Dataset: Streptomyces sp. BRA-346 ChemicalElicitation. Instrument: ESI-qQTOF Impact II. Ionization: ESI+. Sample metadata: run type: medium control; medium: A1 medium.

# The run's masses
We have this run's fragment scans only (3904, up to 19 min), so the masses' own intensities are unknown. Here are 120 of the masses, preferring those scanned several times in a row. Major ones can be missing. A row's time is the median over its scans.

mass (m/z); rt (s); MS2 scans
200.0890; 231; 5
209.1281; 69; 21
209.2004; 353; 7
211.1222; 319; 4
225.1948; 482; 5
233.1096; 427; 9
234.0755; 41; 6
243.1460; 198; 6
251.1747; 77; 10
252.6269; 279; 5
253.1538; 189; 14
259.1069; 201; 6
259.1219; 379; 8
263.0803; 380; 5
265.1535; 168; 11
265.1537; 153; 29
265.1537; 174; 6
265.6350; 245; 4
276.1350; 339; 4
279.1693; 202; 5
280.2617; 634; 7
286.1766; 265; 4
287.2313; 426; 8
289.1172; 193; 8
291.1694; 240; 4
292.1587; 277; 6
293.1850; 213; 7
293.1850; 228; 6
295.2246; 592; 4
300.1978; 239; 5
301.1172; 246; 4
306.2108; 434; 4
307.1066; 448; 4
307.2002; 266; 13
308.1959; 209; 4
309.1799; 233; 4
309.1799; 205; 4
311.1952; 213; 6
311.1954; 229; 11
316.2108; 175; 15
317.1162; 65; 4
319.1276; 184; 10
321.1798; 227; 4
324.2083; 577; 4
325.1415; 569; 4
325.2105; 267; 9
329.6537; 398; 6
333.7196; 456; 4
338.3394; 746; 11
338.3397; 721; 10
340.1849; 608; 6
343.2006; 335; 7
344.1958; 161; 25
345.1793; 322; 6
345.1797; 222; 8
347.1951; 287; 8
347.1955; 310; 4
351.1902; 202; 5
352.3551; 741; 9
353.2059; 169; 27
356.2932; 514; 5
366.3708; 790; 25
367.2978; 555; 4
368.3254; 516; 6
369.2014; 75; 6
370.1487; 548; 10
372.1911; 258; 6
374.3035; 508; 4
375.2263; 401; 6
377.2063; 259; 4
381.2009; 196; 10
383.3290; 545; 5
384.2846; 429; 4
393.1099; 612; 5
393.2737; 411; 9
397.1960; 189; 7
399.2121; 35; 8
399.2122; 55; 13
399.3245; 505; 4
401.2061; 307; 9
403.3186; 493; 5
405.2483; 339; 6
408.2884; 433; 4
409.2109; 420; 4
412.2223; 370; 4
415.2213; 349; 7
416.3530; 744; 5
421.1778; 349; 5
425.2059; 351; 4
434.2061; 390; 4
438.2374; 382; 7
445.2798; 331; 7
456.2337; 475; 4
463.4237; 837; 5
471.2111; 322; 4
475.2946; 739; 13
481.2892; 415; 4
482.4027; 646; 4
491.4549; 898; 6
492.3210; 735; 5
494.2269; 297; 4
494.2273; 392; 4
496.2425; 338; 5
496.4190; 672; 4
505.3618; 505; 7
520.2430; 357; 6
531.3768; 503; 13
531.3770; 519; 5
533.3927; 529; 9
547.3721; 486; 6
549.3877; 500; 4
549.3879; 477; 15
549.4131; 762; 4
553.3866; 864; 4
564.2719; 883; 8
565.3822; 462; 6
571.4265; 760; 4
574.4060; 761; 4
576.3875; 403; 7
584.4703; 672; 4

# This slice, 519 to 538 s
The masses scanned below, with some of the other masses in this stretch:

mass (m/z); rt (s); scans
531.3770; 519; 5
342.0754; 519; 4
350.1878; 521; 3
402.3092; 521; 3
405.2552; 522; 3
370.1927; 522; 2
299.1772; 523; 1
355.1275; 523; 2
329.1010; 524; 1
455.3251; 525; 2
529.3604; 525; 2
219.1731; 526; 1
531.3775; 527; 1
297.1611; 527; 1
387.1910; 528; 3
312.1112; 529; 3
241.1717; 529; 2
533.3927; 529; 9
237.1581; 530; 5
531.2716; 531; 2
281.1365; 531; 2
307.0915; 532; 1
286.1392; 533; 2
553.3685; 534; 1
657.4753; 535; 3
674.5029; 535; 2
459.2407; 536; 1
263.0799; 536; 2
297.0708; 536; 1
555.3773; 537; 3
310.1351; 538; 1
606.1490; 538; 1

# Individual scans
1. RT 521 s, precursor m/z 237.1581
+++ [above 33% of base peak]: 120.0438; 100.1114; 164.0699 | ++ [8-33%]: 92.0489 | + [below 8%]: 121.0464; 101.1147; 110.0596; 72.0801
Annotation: Neutral formula C13H20N2O2 ([M+H]+); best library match Procaine, SMILES CCN(CC)CCOC(=O)c1ccc(N)cc1. Compound class: Benzene and substituted derivatives.
Peak assignments: 72.0801 = C4H10N+ | 92.0489 = C6H6N+ | 100.1114 = C6H14N+ | 164.0699 = C9H10NO2+ (C4H11N lost)

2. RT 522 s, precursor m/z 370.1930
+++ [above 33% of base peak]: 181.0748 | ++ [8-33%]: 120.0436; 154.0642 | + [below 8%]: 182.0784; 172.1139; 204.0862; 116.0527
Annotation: Tentative formulas, best first: C17H28N3O6+ 0.09.

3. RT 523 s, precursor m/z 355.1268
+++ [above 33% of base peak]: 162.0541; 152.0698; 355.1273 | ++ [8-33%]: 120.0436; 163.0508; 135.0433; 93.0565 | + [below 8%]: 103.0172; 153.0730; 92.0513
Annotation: C19H19N2O5+; most likely C19H18N2O5 as [M+H]+. No structure assigned.
Peak assignments: 135.0433 = C8H7O2+ | 152.0698 = C8H10NO2+ | 162.0541 = C9H8NO2+ | 355.1273 = precursor
Chance of each structure for C19H18N2O5 [M+H]+: COC(=O)c1ccc(NC(=O)CCc2ccc3c(c2)NC(=O)CO3)cc1 18% | COC(=O)c1ccc(N=CN(C(C)=O)c2ccc(C(=O)OC)cc2)cc1 7% | none of these 75%

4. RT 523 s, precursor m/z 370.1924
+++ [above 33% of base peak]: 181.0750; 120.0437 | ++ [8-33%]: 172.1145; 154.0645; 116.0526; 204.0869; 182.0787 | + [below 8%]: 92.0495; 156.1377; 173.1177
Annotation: Tentative formulas, best first: C21H28N3OS+ 0.75. The first would be C21H27N3OS as [M+H]+. If C21H28N3OS+: assigned ions: 181.0750 C12H9N2+, 172.1145 C9H18NS+, 154.0645 C11H8N+, 116.0526 C5H10NS+.

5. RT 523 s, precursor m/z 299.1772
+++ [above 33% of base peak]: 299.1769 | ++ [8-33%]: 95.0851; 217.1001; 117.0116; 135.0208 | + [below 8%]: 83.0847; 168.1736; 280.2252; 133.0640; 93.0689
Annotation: Tentative formulas, best first: C15H27N2O2S+ 0.73. The first would be C15H26N2O2S as [M+H]+. If C15H27N2O2S+: peaks explained: 217.1001 C9H17N2O2S+, 168.1736 C11H22N+, 133.0640 C9H9O+, 117.0116 C3H5N2OS+, 95.0851 C7H11+, 93.0689 C7H9+, 83.0847 C6H11+.

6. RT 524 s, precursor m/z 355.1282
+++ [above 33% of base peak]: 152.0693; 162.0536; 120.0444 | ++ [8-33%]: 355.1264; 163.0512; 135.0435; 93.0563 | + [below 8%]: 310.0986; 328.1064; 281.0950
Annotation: C19H19N2O5+; most likely C19H18N2O5 as [M+H]+. No structure assigned.
Peak assignments: 135.0435 = C8H7O2+ | 152.0693 = C8H10NO2+ | 162.0536 = C9H8NO2+ | 355.1264 = precursor
Chance of each structure for C19H18N2O5 [M+H]+: COC(=O)c1ccc(NC(=O)CCc2ccc3c(c2)NC(=O)CO3)cc1 18% | COC(=O)c1ccc(N=CN(C(C)=O)c2ccc(C(=O)OC)cc2)cc1 7% | none of these 75%

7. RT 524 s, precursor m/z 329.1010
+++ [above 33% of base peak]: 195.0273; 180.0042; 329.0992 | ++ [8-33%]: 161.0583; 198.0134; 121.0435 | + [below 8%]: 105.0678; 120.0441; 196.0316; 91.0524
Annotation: [M+H]+ of C18H16O6, probably Betagarin, COc1ccccc1C1CC(=O)c2c(cc3c(c2OC)OCO3)O1. Likely class: Flavonoids.
Peak assignments: 161.0583 = C10H9O2+ | 195.0273 = C9H7O5+ | 329.0992 = precursor
Chance of each structure for C18H16O6 [M+H]+: Betagarin, COc1ccccc1C1CC(=O)c2c(cc3c(c2OC)OCO3)O1 73% | none of these 27%

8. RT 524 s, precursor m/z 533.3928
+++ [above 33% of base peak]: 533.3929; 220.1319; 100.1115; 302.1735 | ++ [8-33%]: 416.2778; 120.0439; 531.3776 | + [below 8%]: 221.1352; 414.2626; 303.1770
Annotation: C31H53N2O5+; most likely C31H52N2O5 as [M+H]+. No structure assigned. A better scan would help confirm this.
Peak assignments: 100.1115 = C6H14N+ | 220.1319 = C13H18NO2+ | 302.1735 = C18H24NO3+ | 416.2778 = C25H38NO4+ | 533.3929 = precursor

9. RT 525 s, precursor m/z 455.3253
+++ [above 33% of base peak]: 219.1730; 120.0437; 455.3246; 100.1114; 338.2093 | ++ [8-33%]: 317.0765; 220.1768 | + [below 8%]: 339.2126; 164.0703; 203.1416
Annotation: Tentative composition C28H43N2O3+.
Peak assignments: 100.1114 = C6H14N+ | 164.0703 = C9H10NO2+ | 203.1416 = C14H19O+ | 219.1730 = C15H23O+ | 338.2093 = C22H28NO2+ | 455.3246 = precursor

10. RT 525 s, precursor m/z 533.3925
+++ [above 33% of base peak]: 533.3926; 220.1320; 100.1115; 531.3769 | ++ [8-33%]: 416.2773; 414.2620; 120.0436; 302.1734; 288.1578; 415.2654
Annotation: C31H53N2O5+; most likely C31H52N2O5 as [M+H]+. No structure assigned. A better scan would help confirm this.
Peak assignments: 100.1115 = C6H14N+ | 220.1320 = C13H18NO2+ | 288.1578 = C17H22NO3+ | 302.1734 = C18H24NO3+ | 416.2773 = C25H38NO4+ | 533.3926 = precursor

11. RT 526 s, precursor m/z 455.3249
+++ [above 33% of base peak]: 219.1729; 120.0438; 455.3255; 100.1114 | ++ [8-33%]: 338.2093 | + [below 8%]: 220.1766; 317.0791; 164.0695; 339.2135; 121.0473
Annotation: Tentative composition C28H43N2O3+.
Peak assignments: 100.1114 = C6H14N+ | 164.0695 = C9H10NO2+ | 219.1729 = C15H23O+ | 338.2093 = C22H28NO2+ | 455.3255 = precursor

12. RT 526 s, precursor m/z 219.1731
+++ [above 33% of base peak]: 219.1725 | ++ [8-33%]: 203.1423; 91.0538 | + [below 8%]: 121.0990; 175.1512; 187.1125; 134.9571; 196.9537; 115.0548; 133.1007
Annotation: C15H23O+; most likely C15H22O as [M+H]+. No structure assigned.
Peak assignments: 91.0538 = C7H7+ | 115.0548 = C9H7+ | 133.1007 = C10H13+ (C5H10O lost) | 203.1423 = C14H19O+ (CH4 lost) | 219.1725 = precursor

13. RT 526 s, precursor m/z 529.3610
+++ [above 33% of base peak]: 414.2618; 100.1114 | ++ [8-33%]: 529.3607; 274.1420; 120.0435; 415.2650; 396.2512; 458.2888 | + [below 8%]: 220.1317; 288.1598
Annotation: Tentative composition C31H49N2O5+.
Peak assignments: 100.1114 = C6H14N+ | 220.1317 = C13H18NO2+ | 274.1420 = C16H20NO3+ | 396.2512 = C25H34NO3+ | 414.2618 = C25H36NO4+ | 458.2888 = C27H40NO5+ (C4H9N lost) | 529.3607 = precursor

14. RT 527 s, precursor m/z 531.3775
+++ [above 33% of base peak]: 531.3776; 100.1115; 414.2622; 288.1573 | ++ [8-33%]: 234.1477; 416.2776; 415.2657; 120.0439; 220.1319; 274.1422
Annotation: C31H51N2O5+; most likely C31H50N2O5 as [M+H]+. No structure assigned. Likely class: Benzene and substituted derivatives. A better scan would help confirm this.
Peak assignments: 100.1115 = C6H14N+ | 220.1319 = C13H18NO2+ | 234.1477 = C14H20NO2+ | 274.1422 = C16H20NO3+ | 288.1573 = C17H22NO3+ | 414.2622 = C25H36NO4+ | 416.2776 = C25H38NO4+ | 531.3776 = precursor

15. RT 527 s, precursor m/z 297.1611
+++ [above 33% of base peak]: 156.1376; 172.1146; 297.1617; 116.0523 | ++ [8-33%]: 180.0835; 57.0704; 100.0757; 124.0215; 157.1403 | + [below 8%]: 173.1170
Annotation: Tentative formulas, best first: C15H25N2O2S+ 0.26. Fragments with one fitting formula: 57.0704 C4H9+.

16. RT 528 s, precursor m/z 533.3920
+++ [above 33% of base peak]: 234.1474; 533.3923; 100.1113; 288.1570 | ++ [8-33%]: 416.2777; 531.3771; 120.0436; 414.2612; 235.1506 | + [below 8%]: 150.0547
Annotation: C31H53N2O5+; most likely C31H52N2O5 as [M+H]+. No structure assigned. A better scan would help confirm this.
Peak assignments: 100.1113 = C6H14N+ | 150.0547 = C8H8NO2+ | 234.1474 = C14H20NO2+ | 288.1570 = C17H22NO3+ | 416.2777 = C25H38NO4+ | 533.3923 = precursor

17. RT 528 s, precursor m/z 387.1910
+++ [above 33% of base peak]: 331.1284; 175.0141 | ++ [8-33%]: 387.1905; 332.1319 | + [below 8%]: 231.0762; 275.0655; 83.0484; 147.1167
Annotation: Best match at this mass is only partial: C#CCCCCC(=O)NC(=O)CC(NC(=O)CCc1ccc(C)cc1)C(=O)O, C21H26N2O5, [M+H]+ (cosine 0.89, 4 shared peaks). Losses from the precursor: C4H8 to 331.1284.

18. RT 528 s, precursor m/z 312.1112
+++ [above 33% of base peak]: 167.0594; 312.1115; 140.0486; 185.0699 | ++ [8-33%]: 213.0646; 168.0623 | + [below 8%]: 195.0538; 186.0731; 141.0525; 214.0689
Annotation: C20H14N3O+; most likely C20H13N3O as [M+H]+. No structure assigned.
Peak assignments: 140.0486 = C10H6N+ | 167.0594 = C11H7N2+ | 185.0699 = C11H9N2O+ | 195.0538 = C12H7N2O+ | 312.1115 = precursor
Chance of each structure for C20H13N3O [M+H]+: (1H-Indol-3-yl)(9H-pyrido[3,4-b]indol-1-yl)methanone, O=C(c1c[nH]c2ccccc12)c1nccc2c1[nH]c1ccccc12 50% | Marinoquinoline F, O=C(c1c[nH]c2ccccc12)c1nc2ccccc2c2cc[nH]c12 12% | none of these 38%

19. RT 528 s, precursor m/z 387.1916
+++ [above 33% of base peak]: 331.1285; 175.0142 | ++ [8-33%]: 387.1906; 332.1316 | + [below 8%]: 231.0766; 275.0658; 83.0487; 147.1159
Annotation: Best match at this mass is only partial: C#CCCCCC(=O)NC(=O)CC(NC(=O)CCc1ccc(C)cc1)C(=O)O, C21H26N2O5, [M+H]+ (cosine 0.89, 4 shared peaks). Losses from the precursor: C4H8 to 331.1285.

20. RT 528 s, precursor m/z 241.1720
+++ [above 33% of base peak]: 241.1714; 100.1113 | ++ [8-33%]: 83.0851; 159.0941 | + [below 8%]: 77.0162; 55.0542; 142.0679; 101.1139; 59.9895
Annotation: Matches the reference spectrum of N,N'-Dicyclohexylthiourea. Formula C13H24N2S, ion [M+H]+, structure S=C(NC1CCCCC1)NC1CCCCC1.
Peak assignments: 55.0542 = C4H7+ | 59.9895 = CH2NS+ | 83.0851 = C6H11+ | 100.1113 = C6H14N+ | 159.0941 = C7H15N2S+ (C6H10 lost) | 241.1714 = precursor

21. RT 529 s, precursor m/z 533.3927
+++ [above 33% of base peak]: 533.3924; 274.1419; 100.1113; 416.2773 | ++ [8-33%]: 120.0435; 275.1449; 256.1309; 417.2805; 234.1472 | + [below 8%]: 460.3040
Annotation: C31H53N2O5+; most likely C31H52N2O5 as [M+H]+. No structure assigned. A better scan would help confirm this.
Peak assignments: 100.1113 = C6H14N+ | 234.1472 = C14H20NO2+ | 256.1309 = C16H18NO2+ | 274.1419 = C16H20NO3+ | 416.2773 = C25H38NO4+ | 460.3040 = C27H42NO5+ (C4H11N lost) | 533.3924 = precursor

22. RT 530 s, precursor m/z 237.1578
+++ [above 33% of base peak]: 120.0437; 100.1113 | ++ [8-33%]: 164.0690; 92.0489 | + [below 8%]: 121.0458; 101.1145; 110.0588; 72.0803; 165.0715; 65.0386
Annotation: Neutral formula C13H20N2O2 ([M+H]+); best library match Procaine, SMILES CCN(CC)CCOC(=O)c1ccc(N)cc1.
Peak assignments: 72.0803 = C4H10N+ | 92.0489 = C6H6N+ | 100.1113 = C6H14N+ | 164.0690 = C9H10NO2+ (C4H11N lost)

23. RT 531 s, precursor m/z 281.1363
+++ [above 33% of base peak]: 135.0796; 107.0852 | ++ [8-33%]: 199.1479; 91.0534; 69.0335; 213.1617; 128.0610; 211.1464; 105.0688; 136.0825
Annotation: C15H21O5+; most likely C15H20O5 as [M+H]+. No structure assigned.
Peak assignments: 69.0335 = C4H5O+ | 91.0534 = C7H7+ | 105.0688 = C8H9+ | 107.0852 = C8H11+ | 135.0796 = C9H11O+
Chance of each structure: C=CC1=CC=C(C2OCC3OC(O)CC(O)C3O2)CC1 as [M+H]+ 8% | Cc1ccc(C2OC(CO)C(O)C(C(O)CO)O2)cc1C as [M+H-H2O]+ 5% | none of these 87%

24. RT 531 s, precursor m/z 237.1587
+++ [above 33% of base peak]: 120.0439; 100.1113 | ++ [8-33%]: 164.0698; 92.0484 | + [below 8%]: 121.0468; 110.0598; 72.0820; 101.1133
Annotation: C13H20N2O2, seen as [M+H]+. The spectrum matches Procaine, CCN(CC)CCOC(=O)c1ccc(N)cc1 (MSI level 2).
Peak assignments: 92.0484 = C6H6N+ | 100.1113 = C6H14N+ | 164.0698 = C9H10NO2+ (C4H11N lost)

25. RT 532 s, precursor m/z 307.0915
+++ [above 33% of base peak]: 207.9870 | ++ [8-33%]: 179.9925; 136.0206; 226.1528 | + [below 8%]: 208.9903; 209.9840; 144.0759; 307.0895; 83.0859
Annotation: Tentative formulas, best first: C15H19N2OS2+ 0.22.

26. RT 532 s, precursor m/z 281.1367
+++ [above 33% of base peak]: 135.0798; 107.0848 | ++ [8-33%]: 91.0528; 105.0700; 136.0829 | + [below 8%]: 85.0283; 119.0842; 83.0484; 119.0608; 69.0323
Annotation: Ion formula C15H21O5+; adduct and structure open.
Peak assignments: 69.0323 = C4H5O+ | 83.0484 = C5H7O+ | 85.0283 = C4H5O2+ | 91.0528 = C7H7+ | 105.0700 = C8H9+ | 107.0848 = C8H11+ | 119.0842 = C9H11+ | 135.0798 = C9H11O+
Chance of each structure for C15H22O6 [M+H-H2O]+: Cc1ccc(C2OC(CO)C(O)C(C(O)CO)O2)cc1C 9% | Cc1ccc(C2OCC(O)C(C(O)C(O)CO)O2)c(C)c1 5% | none of these 86%

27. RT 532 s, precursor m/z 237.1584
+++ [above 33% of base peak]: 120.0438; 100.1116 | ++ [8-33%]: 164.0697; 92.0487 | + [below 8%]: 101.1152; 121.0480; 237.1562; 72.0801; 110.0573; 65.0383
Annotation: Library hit: Procaine; C13H20N2O2; [M+H]+; C(CN(CC)CC)OC(=O)c1ccc(N)cc1. (Benzenoids / Benzene and substituted derivatives).
Peak assignments: 72.0801 = C4H10N+ | 92.0487 = C6H6N+ | 100.1116 = C6H14N+ | 164.0697 = C9H10NO2+ (C4H11N lost) | 237.1562 = precursor

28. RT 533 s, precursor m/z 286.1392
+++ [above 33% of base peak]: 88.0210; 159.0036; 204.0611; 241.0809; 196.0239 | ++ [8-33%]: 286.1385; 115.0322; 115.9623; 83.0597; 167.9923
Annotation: C13H24N3S2+; most likely C13H23N3S2 as [M+H]+. No structure assigned.
Peak assignments: 83.0597 = C4H7N2+ | 88.0210 = C3H6NS+ | 115.0322 = C4H7N2S+ | 115.9623 = C3H2NS2+ | 159.0036 = C5H7N2S2+ | 204.0611 = C7H14N3S2+ (C6H10 lost) | 241.0809 = C11H17N2S2+ (C2H7N lost) | 286.1385 = precursor
Chance of each structure for C13H23N3S2 [M+H]+: CN(C)C(=S)C(=NC1CCCCC1)C(=S)N(C)C (in silico) 19% | none of these 81%

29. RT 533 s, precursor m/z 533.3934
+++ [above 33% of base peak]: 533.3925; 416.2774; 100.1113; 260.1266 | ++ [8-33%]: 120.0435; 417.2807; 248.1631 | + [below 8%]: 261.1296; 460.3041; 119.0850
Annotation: C31H53N2O5+; most likely C31H52N2O5 as [M+H]+. No structure assigned.
Peak assignments: 100.1113 = C6H14N+ | 119.0850 = C9H11+ | 248.1631 = C15H22NO2+ | 260.1266 = C15H18NO3+ | 416.2774 = C25H38NO4+ | 460.3041 = C27H42NO5+ (C4H11N lost) | 533.3925 = precursor

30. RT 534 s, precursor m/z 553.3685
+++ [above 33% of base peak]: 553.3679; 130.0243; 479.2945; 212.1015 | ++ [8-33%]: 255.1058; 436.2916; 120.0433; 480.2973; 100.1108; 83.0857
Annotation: Fragments with one fitting formula: 100.1108 C6H14N+, 83.0857 C6H11+.

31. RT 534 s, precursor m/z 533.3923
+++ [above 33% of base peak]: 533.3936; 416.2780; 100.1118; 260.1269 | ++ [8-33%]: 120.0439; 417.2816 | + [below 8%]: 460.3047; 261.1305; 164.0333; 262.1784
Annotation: C31H53N2O5+; most likely C31H52N2O5 as [M+H]+. No structure assigned.
Peak assignments: 100.1118 = C6H14N+ | 164.0333 = C8H6NO3+ | 260.1269 = C15H18NO3+ | 262.1784 = C16H24NO2+ | 416.2780 = C25H38NO4+ | 460.3047 = C27H42NO5+ (C4H11N lost) | 533.3936 = precursor

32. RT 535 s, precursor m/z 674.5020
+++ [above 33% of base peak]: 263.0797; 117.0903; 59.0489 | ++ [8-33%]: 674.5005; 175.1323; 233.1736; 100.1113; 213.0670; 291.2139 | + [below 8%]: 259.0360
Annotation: Ion formula C33H72NO12+; adduct and structure open. Likely class: Organooxygen compounds.
Peak assignments: 59.0489 = C3H7O+ | 117.0903 = C6H13O2+ | 175.1323 = C9H19O3+ | 233.1736 = C12H25O4+ | 291.2139 = C15H31O5+ | 674.5005 = precursor

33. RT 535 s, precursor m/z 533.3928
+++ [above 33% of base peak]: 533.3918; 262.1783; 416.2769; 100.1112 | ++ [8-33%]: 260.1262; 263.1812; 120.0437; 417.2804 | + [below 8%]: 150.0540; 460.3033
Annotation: C31H53N2O5+; most likely C31H52N2O5 as [M+H]+. No structure assigned.
Peak assignments: 100.1112 = C6H14N+ | 150.0540 = C8H8NO2+ | 260.1262 = C15H18NO3+ | 262.1783 = C16H24NO2+ | 416.2769 = C25H38NO4+ | 460.3033 = C27H42NO5+ (C4H11N lost) | 533.3918 = precursor

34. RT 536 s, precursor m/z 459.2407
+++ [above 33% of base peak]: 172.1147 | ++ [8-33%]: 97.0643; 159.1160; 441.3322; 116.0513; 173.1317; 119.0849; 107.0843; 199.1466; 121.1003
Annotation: Fragments with one fitting formula: 173.1317 C13H17+, 159.1160 C12H15+, 121.1003 C9H13+, 119.0849 C9H11+.

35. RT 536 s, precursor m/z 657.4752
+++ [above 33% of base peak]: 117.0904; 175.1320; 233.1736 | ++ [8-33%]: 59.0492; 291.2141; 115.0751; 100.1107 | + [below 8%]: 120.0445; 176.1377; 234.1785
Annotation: [M+H]+ of C33H68O12, probably PPG (11), CC(O)COC(C)COC(C)COC(C)COC(C)COC(C)COC(C)COC(C)COC(C)COC(C)COC(C)CO. Likely class: Organooxygen compounds.
Peak assignments: 59.0492 = C3H7O+ | 115.0751 = C6H11O2+ | 117.0904 = C6H13O2+ | 175.1320 = C9H19O3+ | 233.1736 = C12H25O4+ | 291.2141 = C15H31O5+
Chance of each structure for C33H68O12 [M+H]+: PPG (11), CC(O)COC(C)COC(C)COC(C)COC(C)COC(C)COC(C)COC(C)COC(C)COC(C)COC(C)CO 87% | none of these 13%

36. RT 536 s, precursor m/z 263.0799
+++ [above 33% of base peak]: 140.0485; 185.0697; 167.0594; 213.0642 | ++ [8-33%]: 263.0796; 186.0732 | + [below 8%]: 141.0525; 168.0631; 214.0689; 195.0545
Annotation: Tentatively furan-2-yl(9H-pyrido[3,4-b]indol-1-yl)methanone, O=C(c1ccco1)c1nccc2c1[nH]c1ccccc12 (C16H10N2O2, [M+H]+).
Peak assignments: 140.0485 = C10H6N+ | 167.0594 = C11H7N2+ (C5H4O2 lost) | 213.0642 = C12H9N2O2+ (C4H2 lost) | 263.0796 = precursor
Chance of each structure for C16H10N2O2 [M+H]+: furan-2-yl(9H-pyrido[3,4-b]indol-1-yl)methanone, O=C(c1ccco1)c1nccc2c1[nH]c1ccccc12 64% | furan-2-yl(pyrrolo[1,2-a]quinoxalin-4-yl)methanone, O=C(c1ccco1)c1nc2ccccc2n2cccc12 3% | none of these 33%

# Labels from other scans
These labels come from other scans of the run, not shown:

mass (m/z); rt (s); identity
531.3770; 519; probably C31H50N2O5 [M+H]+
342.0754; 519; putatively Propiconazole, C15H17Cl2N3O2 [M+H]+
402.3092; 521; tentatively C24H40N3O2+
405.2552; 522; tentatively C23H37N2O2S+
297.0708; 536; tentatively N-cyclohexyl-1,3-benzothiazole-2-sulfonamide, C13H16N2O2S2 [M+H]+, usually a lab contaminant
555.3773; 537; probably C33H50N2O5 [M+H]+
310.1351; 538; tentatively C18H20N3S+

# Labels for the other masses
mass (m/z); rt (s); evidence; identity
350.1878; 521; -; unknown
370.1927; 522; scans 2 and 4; unknown
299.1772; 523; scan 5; unknown
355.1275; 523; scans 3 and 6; probably C19H18N2O5 [M+H]+
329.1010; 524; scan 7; likely Betagarin, C18H16O6 [M+H]+
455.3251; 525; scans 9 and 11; tentatively C28H43N2O3+
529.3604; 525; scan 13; tentatively C31H49N2O5+
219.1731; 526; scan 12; probably C15H22O [M+H]+
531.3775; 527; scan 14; probably C31H50N2O5 [M+H]+
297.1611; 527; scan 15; unknown
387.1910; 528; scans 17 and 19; unknown
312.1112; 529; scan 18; probably C20H13N3O [M+H]+
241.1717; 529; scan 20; putatively N,N'-Dicyclohexylthiourea, C13H24N2S [M+H]+, usually a lab contaminant
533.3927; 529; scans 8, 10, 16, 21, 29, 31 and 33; probably C31H52N2O5 [M+H]+
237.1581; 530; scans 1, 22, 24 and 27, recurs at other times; putatively Procaine, C13H20N2O2 [M+H]+ (perhaps background, or a peak's tail)
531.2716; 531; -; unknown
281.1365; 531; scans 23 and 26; probably C15H20O5 [M+H]+
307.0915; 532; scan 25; unknown
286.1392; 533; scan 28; probably C13H23N3S2 [M+H]+
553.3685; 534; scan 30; unknown
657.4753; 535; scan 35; likely PPG (11), C33H68O12 [M+H]+, usually a lab contaminant
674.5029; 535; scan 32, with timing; probably [M+NH4]+ of the molecule that gives 657.4753 (likely PPG (11)), usually a lab contaminant
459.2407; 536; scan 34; unknown
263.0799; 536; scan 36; tentatively furan-2-yl(9H-pyrido[3,4-b]indol-1-yl)methanone, C16H10N2O2 [M+H]+
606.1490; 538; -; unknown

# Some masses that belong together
- At 535 s, 2 masses probably come from one molecule, likely PPG (11) (C33H68O12), usually a lab contaminant: 657.4753 [M+H]+ and 674.5029 [M+NH4]+.